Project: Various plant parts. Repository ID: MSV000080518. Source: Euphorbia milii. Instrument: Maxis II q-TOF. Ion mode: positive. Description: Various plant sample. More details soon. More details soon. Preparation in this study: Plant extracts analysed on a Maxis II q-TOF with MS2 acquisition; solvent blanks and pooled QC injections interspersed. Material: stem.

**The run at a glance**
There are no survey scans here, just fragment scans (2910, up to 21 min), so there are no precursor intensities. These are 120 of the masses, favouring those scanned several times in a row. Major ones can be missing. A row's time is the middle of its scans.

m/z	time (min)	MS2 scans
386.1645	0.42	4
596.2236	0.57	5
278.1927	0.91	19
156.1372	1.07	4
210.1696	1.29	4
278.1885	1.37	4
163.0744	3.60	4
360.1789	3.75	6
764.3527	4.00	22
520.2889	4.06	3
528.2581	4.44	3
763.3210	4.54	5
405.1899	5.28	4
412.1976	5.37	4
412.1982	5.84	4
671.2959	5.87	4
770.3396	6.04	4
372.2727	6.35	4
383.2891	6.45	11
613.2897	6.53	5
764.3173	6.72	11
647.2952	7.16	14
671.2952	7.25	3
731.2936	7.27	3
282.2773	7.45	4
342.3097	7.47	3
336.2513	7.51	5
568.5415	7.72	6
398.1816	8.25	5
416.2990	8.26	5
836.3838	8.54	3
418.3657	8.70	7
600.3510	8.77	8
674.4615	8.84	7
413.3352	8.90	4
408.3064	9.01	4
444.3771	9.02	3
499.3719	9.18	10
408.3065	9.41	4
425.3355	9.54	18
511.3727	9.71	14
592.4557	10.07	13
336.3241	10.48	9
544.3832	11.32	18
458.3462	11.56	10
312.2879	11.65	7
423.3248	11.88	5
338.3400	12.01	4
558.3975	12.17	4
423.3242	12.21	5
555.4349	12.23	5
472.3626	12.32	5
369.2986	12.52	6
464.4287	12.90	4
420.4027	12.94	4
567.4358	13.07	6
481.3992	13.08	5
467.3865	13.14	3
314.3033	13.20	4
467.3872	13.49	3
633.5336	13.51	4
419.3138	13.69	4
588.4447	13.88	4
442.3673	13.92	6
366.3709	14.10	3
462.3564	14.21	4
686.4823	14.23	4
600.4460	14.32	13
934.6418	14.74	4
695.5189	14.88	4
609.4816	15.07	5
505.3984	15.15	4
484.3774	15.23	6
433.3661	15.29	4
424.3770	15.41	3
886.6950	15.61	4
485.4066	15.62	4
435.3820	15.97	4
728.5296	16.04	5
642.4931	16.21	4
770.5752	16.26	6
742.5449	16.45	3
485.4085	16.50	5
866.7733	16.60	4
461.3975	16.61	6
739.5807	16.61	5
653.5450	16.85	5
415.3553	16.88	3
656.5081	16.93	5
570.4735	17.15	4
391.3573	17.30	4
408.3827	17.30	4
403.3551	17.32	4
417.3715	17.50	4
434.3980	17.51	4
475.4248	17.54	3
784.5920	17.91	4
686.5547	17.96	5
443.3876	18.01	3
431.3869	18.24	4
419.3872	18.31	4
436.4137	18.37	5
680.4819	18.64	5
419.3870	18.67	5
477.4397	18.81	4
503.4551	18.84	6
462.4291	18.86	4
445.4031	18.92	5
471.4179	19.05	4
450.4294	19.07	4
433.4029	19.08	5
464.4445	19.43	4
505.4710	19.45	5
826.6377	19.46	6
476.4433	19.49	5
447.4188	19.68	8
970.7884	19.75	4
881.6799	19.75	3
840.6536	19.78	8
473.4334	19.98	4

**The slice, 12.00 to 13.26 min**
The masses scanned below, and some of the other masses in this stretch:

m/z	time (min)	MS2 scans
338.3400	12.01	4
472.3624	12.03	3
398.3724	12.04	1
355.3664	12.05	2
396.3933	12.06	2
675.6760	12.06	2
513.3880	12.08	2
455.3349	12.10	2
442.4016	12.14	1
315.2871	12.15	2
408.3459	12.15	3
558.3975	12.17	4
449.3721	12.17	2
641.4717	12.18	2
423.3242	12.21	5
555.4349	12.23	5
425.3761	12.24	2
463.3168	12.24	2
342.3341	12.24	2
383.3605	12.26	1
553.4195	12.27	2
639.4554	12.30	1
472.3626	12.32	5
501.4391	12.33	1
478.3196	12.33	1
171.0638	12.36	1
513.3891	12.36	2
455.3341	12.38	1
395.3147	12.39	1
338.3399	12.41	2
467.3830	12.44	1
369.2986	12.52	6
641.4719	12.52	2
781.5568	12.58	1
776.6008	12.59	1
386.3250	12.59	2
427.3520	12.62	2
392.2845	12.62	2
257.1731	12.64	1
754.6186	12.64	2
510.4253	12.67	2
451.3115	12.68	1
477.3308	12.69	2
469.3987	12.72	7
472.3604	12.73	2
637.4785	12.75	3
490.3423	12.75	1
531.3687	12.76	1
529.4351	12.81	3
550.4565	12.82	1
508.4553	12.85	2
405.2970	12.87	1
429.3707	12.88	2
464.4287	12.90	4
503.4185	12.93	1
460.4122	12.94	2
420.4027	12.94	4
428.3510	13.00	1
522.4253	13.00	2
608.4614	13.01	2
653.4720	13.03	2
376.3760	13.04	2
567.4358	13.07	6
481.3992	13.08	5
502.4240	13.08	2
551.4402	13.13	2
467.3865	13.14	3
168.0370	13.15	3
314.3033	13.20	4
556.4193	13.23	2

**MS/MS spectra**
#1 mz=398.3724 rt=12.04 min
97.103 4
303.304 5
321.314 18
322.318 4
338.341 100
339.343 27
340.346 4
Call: Candidate ion formulas, none certain: C23H48N3O2+ 0.20.

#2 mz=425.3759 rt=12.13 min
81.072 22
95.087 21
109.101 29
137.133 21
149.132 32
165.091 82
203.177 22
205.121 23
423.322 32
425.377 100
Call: Best ion formula, uncertain: C30H49O+. Confidence 0.79.
Assigned peaks: 95.087 C7H11+; 109.101 C8H13+; 137.133 C10H17+; 149.132 C11H17+; 425.377 C30H49O+ precursor

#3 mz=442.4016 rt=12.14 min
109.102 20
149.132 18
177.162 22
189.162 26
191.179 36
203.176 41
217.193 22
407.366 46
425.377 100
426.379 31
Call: Best ion formula, uncertain: C30H52NO+. Another ion of the same compound would help confirm this. Confidence 0.84.
Assigned peaks: 109.102 C8H13+; 149.132 C11H17+; 177.162 C13H21+; 189.162 C14H21+; 191.179 C14H23+; 217.193 C16H25+; 407.366 C30H47+ (loss of H2O + NH3); 425.377 C30H49O+ (loss of NH3)

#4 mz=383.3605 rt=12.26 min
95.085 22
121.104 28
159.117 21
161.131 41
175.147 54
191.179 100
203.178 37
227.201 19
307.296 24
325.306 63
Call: Best ion formula, uncertain: C23H47N2O2+. Another ion of the same compound would help confirm this. Confidence 0.87.
Assigned peaks: 95.085 C7H11+; 159.117 C12H15+; 161.131 C12H17+; 175.147 C13H19+; 191.179 C14H23+; 203.178 C15H23+; 227.201 C14H27O2+; 307.296 C21H39O+ (loss of C2H8N2O); 325.306 C21H41O2+ (loss of C2H6N2)

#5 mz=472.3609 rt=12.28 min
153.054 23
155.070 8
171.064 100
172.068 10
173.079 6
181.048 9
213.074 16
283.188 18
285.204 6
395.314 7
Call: Best ion formula, uncertain: C26H50NO6+. Confidence 0.69.
Assigned peaks: 153.054 C8H9O3+; 155.070 C8H11O3+; 171.064 C8H11O4+; 173.079 C8H13O4+; 181.048 C9H9O4+; 213.074 C10H13O5+; 283.188 C16H27O4+; 285.204 C16H29O4+; 395.314 C24H43O4+ (loss of C2H7NO2)

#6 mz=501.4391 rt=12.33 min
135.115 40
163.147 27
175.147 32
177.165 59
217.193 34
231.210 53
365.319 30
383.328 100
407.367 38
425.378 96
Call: Best ion formula, uncertain: C32H57N2O2+. Another ion of the same compound would help confirm this. Confidence 0.62.
Assigned peaks: 135.115 C10H15+; 163.147 C12H19+; 175.147 C13H19+; 177.165 C13H21+; 231.210 C17H27+; 365.319 C22H41N2O2+; 383.328 C27H43O+; 425.378 C30H49O+ (loss of C2H8N2O)

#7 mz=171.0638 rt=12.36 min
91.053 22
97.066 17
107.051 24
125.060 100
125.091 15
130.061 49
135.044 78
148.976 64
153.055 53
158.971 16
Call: Ion C8H11O4+, likely [M+H]+ of C8H10O4; structure open. Confidence 0.72.
Assigned peaks: 91.053 C7H7+ (loss of CH4O4); 97.066 C6H9O+ (loss of C2H2O3); 107.051 C7H7O+ (loss of CH2O2 + H2O); 125.060 C7H9O2+ (loss of CH2O2); 135.044 C8H7O2+ (loss of 2 H2O); 153.055 C8H9O3+ (loss of H2O)

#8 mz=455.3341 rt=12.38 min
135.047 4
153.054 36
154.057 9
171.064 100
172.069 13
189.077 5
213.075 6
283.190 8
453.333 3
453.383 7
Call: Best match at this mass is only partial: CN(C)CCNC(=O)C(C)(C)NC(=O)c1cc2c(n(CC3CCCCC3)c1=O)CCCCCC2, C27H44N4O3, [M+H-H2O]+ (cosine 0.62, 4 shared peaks).

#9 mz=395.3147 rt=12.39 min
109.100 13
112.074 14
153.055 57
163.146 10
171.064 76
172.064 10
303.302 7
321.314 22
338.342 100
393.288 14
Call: Ion C24H43O4+, likely [M+H]+ of C24H42O4; structure open. A better scan would help confirm this. Confidence 0.76.
Ranked candidates for C24H42O4 [M+H]+: bis(2-ethylhexyl) cyclohex-4-ene-1,2-dicarboxylate, CCCCC(CC)COC(=O)C1CC=CCC1C(=O)OCC(CC)CCCC 0.14; none of these 0.86
Assigned peaks: 109.100 C8H13+; 153.055 C8H9O3+; 171.064 C8H11O4+; 303.302 C22H39+ (loss of C2H4O4); 321.314 C22H41O+ (loss of C2H2O3)

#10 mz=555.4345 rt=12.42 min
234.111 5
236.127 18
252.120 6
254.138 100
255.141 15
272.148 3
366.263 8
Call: Best ion formula, uncertain: C36H59O4+. A better scan would help confirm this. Much of the strong signal is not assigned to this ion.

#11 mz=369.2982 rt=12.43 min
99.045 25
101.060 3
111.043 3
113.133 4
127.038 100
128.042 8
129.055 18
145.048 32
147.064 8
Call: Ion C22H41O4+, likely [M+H]+ of C22H40O4; structure open. Confidence 0.90. Class: Fatty Acyls. A better scan would help confirm this.
Assigned peaks: 99.045 C5H7O2+; 127.038 C6H7O3+; 129.055 C6H9O3+; 145.048 C6H9O4+; 147.064 C6H11O4+

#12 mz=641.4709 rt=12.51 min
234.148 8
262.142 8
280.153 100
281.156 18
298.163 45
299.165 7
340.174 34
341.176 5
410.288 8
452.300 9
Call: Best ion formula, uncertain: C35H65N2O8+. Confidence 0.53.
Assigned peaks: 234.148 C14H20NO2+; 262.142 C15H20NO3+; 280.153 C15H22NO4+; 298.163 C15H24NO5+; 340.174 C17H26NO6+; 410.288 C23H40NO5+; 452.300 C25H42NO6+

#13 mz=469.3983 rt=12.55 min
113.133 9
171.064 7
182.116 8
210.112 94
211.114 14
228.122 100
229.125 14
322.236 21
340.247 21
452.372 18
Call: Ion C27H53N2O4+, likely [M+NH4]+ of C27H49NO4; structure open. Confidence 0.75.
Assigned peaks: 113.133 C8H17+; 171.064 C8H11O4+; 182.116 C10H16NO2+; 210.112 C11H16NO3+; 228.122 C11H18NO4+; 340.247 C19H34NO4+; 452.372 C27H50NO4+ (loss of NH3)

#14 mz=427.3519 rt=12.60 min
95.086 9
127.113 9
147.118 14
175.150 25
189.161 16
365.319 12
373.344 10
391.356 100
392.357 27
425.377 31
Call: Best ion formula, uncertain: C29H47O2+. A better scan would help confirm this.

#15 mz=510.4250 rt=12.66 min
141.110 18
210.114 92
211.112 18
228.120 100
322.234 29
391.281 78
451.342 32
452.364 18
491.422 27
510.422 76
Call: Candidate ion formulas, none certain: C29H56N3O4+ 0.11.

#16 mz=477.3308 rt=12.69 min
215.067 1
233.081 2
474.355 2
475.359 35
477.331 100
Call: Best ion formula, uncertain: C30H46NaO3+. Another ion of the same compound would help confirm this.

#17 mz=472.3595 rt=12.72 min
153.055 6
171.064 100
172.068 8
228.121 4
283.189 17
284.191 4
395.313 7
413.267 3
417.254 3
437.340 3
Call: Best ion formula, uncertain: C26H50NO6+. Confidence 0.69.
Assigned peaks: 153.055 C8H9O3+; 171.064 C8H11O4+; 283.189 C16H27O4+; 395.313 C24H43O4+ (loss of C2H7NO2)

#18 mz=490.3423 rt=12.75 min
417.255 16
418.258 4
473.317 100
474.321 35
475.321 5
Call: Losses from the precursor: NH3 to 473.317. Candidate ion formulas, none certain: C31H44N3O2+ 0.58. Under C31H44N3O2+: assigned product ions: 473.317 C31H41N2O2+, 417.255 C27H33N2O2+.

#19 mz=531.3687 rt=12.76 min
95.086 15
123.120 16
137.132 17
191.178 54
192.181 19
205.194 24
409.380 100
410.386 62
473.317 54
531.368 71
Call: By mass alone: 95.086 C7H11+.

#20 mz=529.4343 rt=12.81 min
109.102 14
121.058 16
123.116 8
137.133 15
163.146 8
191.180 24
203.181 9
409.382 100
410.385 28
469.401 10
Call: By mass alone: 137.133 C10H17+, 109.102 C8H13+.

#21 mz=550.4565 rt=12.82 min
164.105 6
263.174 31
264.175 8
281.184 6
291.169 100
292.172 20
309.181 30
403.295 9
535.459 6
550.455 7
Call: Candidate ion formulas, none certain: C32H60N3O4+ 0.49.

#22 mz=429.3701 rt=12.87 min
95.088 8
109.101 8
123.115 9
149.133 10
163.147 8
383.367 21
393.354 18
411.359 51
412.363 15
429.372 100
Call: Best ion formula, uncertain: C29H49O2+. Confidence 0.65.
Assigned peaks: 109.101 C8H13+; 123.115 C9H15+; 149.133 C11H17+; 163.147 C12H19+; 383.367 C28H47+ (loss of CH2O2); 393.354 C29H45+ (loss of 2 H2O); 411.359 C29H47O+ (loss of H2O); 429.372 C29H49O2+ precursor

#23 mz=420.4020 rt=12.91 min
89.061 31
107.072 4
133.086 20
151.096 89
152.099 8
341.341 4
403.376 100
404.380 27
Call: [M+NH4]+ of C24H50O4; a weak lead is 2-[2-(2-octadecoxyethoxy)ethoxy]ethanol, CCCCCCCCCCCCCCCCCCOCCOCCOCCO or something close to it. Confidence 0.51.
Assigned peaks: 151.096 C6H15O4+; 403.376 C24H51O4+ (loss of NH3)

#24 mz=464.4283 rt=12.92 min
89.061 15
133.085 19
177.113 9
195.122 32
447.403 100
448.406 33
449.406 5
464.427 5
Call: [M+NH4]+ of C26H54O5; a weak lead is 2-[2-[2-(2-octadecoxyethoxy)ethoxy]ethoxy]ethanol, CCCCCCCCCCCCCCCCCCOCCOCCOCCOCCO or something close to it. Confidence 0.56. Class: Organooxygen compounds.
Assigned peaks: 195.122 C8H19O5+; 447.403 C26H55O5+ (loss of NH3); 464.427 C26H58NO5+ precursor

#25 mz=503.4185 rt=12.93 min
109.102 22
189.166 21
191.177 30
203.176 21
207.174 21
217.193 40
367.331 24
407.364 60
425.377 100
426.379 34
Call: By mass alone: 109.102 C8H13+. Candidate ion formulas, none certain: C31H55N2O3+ 0.31.

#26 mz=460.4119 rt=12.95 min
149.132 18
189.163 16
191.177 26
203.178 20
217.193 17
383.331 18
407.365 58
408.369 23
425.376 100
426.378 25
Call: Ion C30H54NO2+, likely [M+NH4]+ of C30H50O2; structure open. A better scan would help confirm this. Confidence 0.73.
Assigned peaks: 149.132 C11H17+; 189.163 C14H21+; 203.178 C15H23+; 217.193 C16H25+; 383.331 C27H43O+; 407.365 C30H47+ (loss of 2 H2O + NH3); 425.376 C30H49O+ (loss of H2O + NH3)

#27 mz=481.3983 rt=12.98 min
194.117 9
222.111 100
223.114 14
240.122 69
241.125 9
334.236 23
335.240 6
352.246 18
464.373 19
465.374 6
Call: Ion C28H53N2O4+, likely [M+NH4]+ of C28H49NO4; structure open. Confidence 0.86. Class: Fatty Acyls.
Assigned peaks: 194.117 C11H16NO2+; 222.111 C12H16NO3+; 240.122 C12H18NO4+; 352.246 C20H34NO4+; 464.373 C28H50NO4+ (loss of NH3)

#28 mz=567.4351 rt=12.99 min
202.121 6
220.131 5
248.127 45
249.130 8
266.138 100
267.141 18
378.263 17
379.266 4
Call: Ion C32H59N2O6+, likely [M+NH4]+ of C32H55NO6; structure open. Confidence 0.75.
Assigned peaks: 202.121 C13H16NO+; 220.131 C13H18NO2+; 248.127 C14H18NO3+; 266.138 C14H20NO4+; 378.263 C22H36NO4+

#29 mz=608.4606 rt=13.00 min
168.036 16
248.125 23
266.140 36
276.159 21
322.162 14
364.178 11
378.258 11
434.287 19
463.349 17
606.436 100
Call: Best ion formula, uncertain: C34H62N3O6+. Another ion of the same compound would help confirm this. Confidence 0.71.
Assigned peaks: 266.140 C14H20NO4+; 276.159 C16H22NO3+; 322.162 C17H24NO5+; 378.258 C17H36N3O6+; 434.287 C25H40NO5+; 463.349 C27H47N2O4+

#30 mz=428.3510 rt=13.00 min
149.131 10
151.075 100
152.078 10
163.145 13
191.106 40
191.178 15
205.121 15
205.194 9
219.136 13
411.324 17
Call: Likely gamma-Tocotrienol, CC(C)=CCCC(C)=CCCC(C)=CCCC1(C)CCc2cc(O)c(C)c(C)c2O1 or a close isomer (C28H42O2, [M+NH4]+). Confidence 0.78. Class: Prenol lipids.
Ranked candidates for C28H42O2 [M+NH4]+: gamma-Tocotrienol, CC(C)=CCCC(C)=CCCC(C)=CCCC1(C)CCc2cc(O)c(C)c(C)c2O1 0.18; beta-Tocotrienol, CC(C)=CCCC(C)=CCCC(C)=CCCC1(C)CCc2c(C)c(O)cc(C)c2O1 0.18; CC(C)=CCCC(C)=CCCC(C)=CCCC1(C)CCc2c(cc(C)c(O)c2C)O1 0.04; COc1ccc2c(c1C)CCC(C)(CCC=C(C)CCC=C(C)CCC=C(C)C)O2 0.03; none of these 0.57
Assigned peaks: 149.131 C11H17+; 151.075 C9H11O2+; 191.106 C12H15O2+; 191.178 C14H23+; 205.121 C13H17O2+; 205.194 C15H25+; 219.136 C14H19O2+; 411.324 C28H43O2+ (loss of NH3)

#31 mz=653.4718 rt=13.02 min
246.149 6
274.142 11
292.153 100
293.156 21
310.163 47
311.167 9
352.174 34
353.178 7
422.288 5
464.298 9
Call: Ion C36H65N2O8+, likely [M+NH4]+ of C36H61NO8; structure open. Confidence 0.72.
Assigned peaks: 246.149 C15H20NO2+; 274.142 C16H20NO3+; 292.153 C16H22NO4+; 310.163 C16H24NO5+; 352.174 C18H26NO6+; 422.288 C24H40NO5+; 464.298 C26H42NO6+

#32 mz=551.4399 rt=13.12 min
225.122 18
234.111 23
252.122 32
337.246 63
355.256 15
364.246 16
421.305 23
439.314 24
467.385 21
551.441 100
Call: Candidate ion formulas, none certain: C32H59N2O5+ 0.36.

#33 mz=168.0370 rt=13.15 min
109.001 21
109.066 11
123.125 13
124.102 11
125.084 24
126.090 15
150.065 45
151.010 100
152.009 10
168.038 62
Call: Losses from the precursor: NH3 to 151.010.

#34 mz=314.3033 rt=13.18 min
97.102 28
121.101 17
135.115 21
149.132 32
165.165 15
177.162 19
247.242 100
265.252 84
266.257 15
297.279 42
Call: Likely the lipid FA 18:1 methyl ester (C19H36O2, [M+NH4]+). Confidence 0.70.
Assigned peaks: 97.102 C7H13+; 121.101 C9H13+; 135.115 C10H15+; 149.132 C11H17+; 165.165 C12H21+; 247.242 C18H31+; 265.252 C18H33O+; 297.279 C19H37O2+ (loss of NH3)

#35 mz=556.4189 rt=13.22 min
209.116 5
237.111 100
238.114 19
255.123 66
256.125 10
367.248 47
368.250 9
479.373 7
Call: Ion C31H58NO7+, likely [M+NH4]+ of C31H54O7; structure open. Confidence 0.76.
Assigned peaks: 209.116 C12H17O3+; 237.111 C13H17O4+; 255.123 C13H19O5+; 367.248 C21H35O5+; 479.373 C29H51O5+ (loss of C2H7NO2)

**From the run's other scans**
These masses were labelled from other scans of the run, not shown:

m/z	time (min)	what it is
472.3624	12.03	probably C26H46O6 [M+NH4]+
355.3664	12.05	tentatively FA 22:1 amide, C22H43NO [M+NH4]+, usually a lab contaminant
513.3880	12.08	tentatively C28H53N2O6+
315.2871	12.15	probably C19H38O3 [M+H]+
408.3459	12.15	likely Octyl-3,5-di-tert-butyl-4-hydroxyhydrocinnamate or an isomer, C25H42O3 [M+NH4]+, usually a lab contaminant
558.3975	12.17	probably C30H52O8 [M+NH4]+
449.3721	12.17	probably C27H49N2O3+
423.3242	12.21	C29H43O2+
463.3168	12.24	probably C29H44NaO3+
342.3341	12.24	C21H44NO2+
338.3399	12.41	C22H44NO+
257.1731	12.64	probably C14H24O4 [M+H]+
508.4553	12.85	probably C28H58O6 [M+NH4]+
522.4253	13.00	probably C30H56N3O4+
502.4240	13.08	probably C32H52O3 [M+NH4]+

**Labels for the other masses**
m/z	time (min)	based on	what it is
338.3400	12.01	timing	probably [M+H]+ of the molecule that gives 355.3664 (tentatively FA 22:1 amide), usually a lab contaminant
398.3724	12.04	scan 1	unassigned
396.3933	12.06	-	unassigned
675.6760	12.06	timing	probably [2M+H]+ of the molecule that gives 355.3664 (tentatively FA 22:1 amide), usually a lab contaminant
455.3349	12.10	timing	probably [M+H]+ of the molecule that gives 472.3624 (C26H46O6)
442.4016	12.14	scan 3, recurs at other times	tentatively C30H52NO+ (perhaps background, or a peak's tail)
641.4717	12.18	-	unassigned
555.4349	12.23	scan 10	tentatively C36H59O4+ (the spectrum may be mixed)
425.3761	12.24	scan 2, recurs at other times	tentatively C30H49O+ (perhaps background, or a peak's tail)
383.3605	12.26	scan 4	tentatively C23H47N2O2+
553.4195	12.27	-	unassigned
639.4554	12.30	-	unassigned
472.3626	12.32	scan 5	tentatively C26H50NO6+
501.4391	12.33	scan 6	tentatively C32H57N2O2+
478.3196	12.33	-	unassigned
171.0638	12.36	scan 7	probably C8H10O4 [M+H]+
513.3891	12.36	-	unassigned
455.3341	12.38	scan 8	unassigned
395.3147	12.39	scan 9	probably C24H42O4 [M+H]+
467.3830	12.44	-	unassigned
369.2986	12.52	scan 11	probably C22H40O4 [M+H]+
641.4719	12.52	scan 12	tentatively C35H65N2O8+
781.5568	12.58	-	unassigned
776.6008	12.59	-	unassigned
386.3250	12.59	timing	probably [M+NH4]+ of the molecule that gives 369.2986 (C22H40O4)
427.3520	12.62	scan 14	tentatively C29H47O2+
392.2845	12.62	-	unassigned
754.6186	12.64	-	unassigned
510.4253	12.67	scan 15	unassigned
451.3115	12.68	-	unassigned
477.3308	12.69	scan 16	tentatively C30H46NaO3+
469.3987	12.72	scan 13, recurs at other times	probably C27H49NO4 [M+NH4]+ (perhaps background, or a peak's tail)
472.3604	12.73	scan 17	tentatively C26H50NO6+
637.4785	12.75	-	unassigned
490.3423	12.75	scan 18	unassigned
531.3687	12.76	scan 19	unassigned
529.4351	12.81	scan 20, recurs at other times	unassigned (perhaps background, or a peak's tail)
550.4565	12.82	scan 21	unassigned
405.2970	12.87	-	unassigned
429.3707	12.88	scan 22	tentatively C29H49O2+
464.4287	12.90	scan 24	tentatively 2-[2-[2-(2-octadecoxyethoxy)ethoxy]ethoxy]ethanol or an isomer, C26H54O5 [M+NH4]+, usually a lab contaminant
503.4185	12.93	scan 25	unassigned
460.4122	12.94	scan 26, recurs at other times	probably C30H50O2 [M+NH4]+ (perhaps background, or a peak's tail)
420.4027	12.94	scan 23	tentatively 2-[2-(2-octadecoxyethoxy)ethoxy]ethanol or an isomer, C24H50O4 [M+NH4]+, usually a lab contaminant
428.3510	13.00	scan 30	likely gamma-Tocotrienol or an isomer, C28H42O2 [M+NH4]+
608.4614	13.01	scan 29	tentatively C34H62N3O6+
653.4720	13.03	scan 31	probably C36H61NO8 [M+NH4]+
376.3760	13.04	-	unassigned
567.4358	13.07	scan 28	probably C32H55NO6 [M+NH4]+
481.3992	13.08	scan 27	probably C28H49NO4 [M+NH4]+
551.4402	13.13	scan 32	unassigned
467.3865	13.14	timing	probably [M+H-H2O]+ of the molecule that gives 502.4240 (C32H52O3)
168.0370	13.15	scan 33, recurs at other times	unassigned (perhaps background, or a peak's tail)
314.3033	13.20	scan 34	likely FA 18:1 methyl ester, C19H36O2 [M+NH4]+
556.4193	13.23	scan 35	probably C31H54O7 [M+NH4]+

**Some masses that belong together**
- At 12.03 min, 2 masses probably come from one molecule, C26H46O6: 472.3624 [M+NH4]+ and 455.3349 [M+H]+.
- At 12.05 min, 3 masses probably come from one molecule, tentatively FA 22:1 amide (C22H43NO), usually a lab contaminant: 355.3664 [M+NH4]+, 338.3400 [M+H]+ and 675.6760 [2M+H]+.
- At 12.52 min, 2 masses probably come from one molecule, C22H40O4: 369.2986 [M+H]+ and 386.3250 [M+NH4]+.
- At 13.08 min, 2 masses probably come from one molecule, C32H52O3: 502.4240 [M+NH4]+ and 467.3865 [M+H-H2O]+.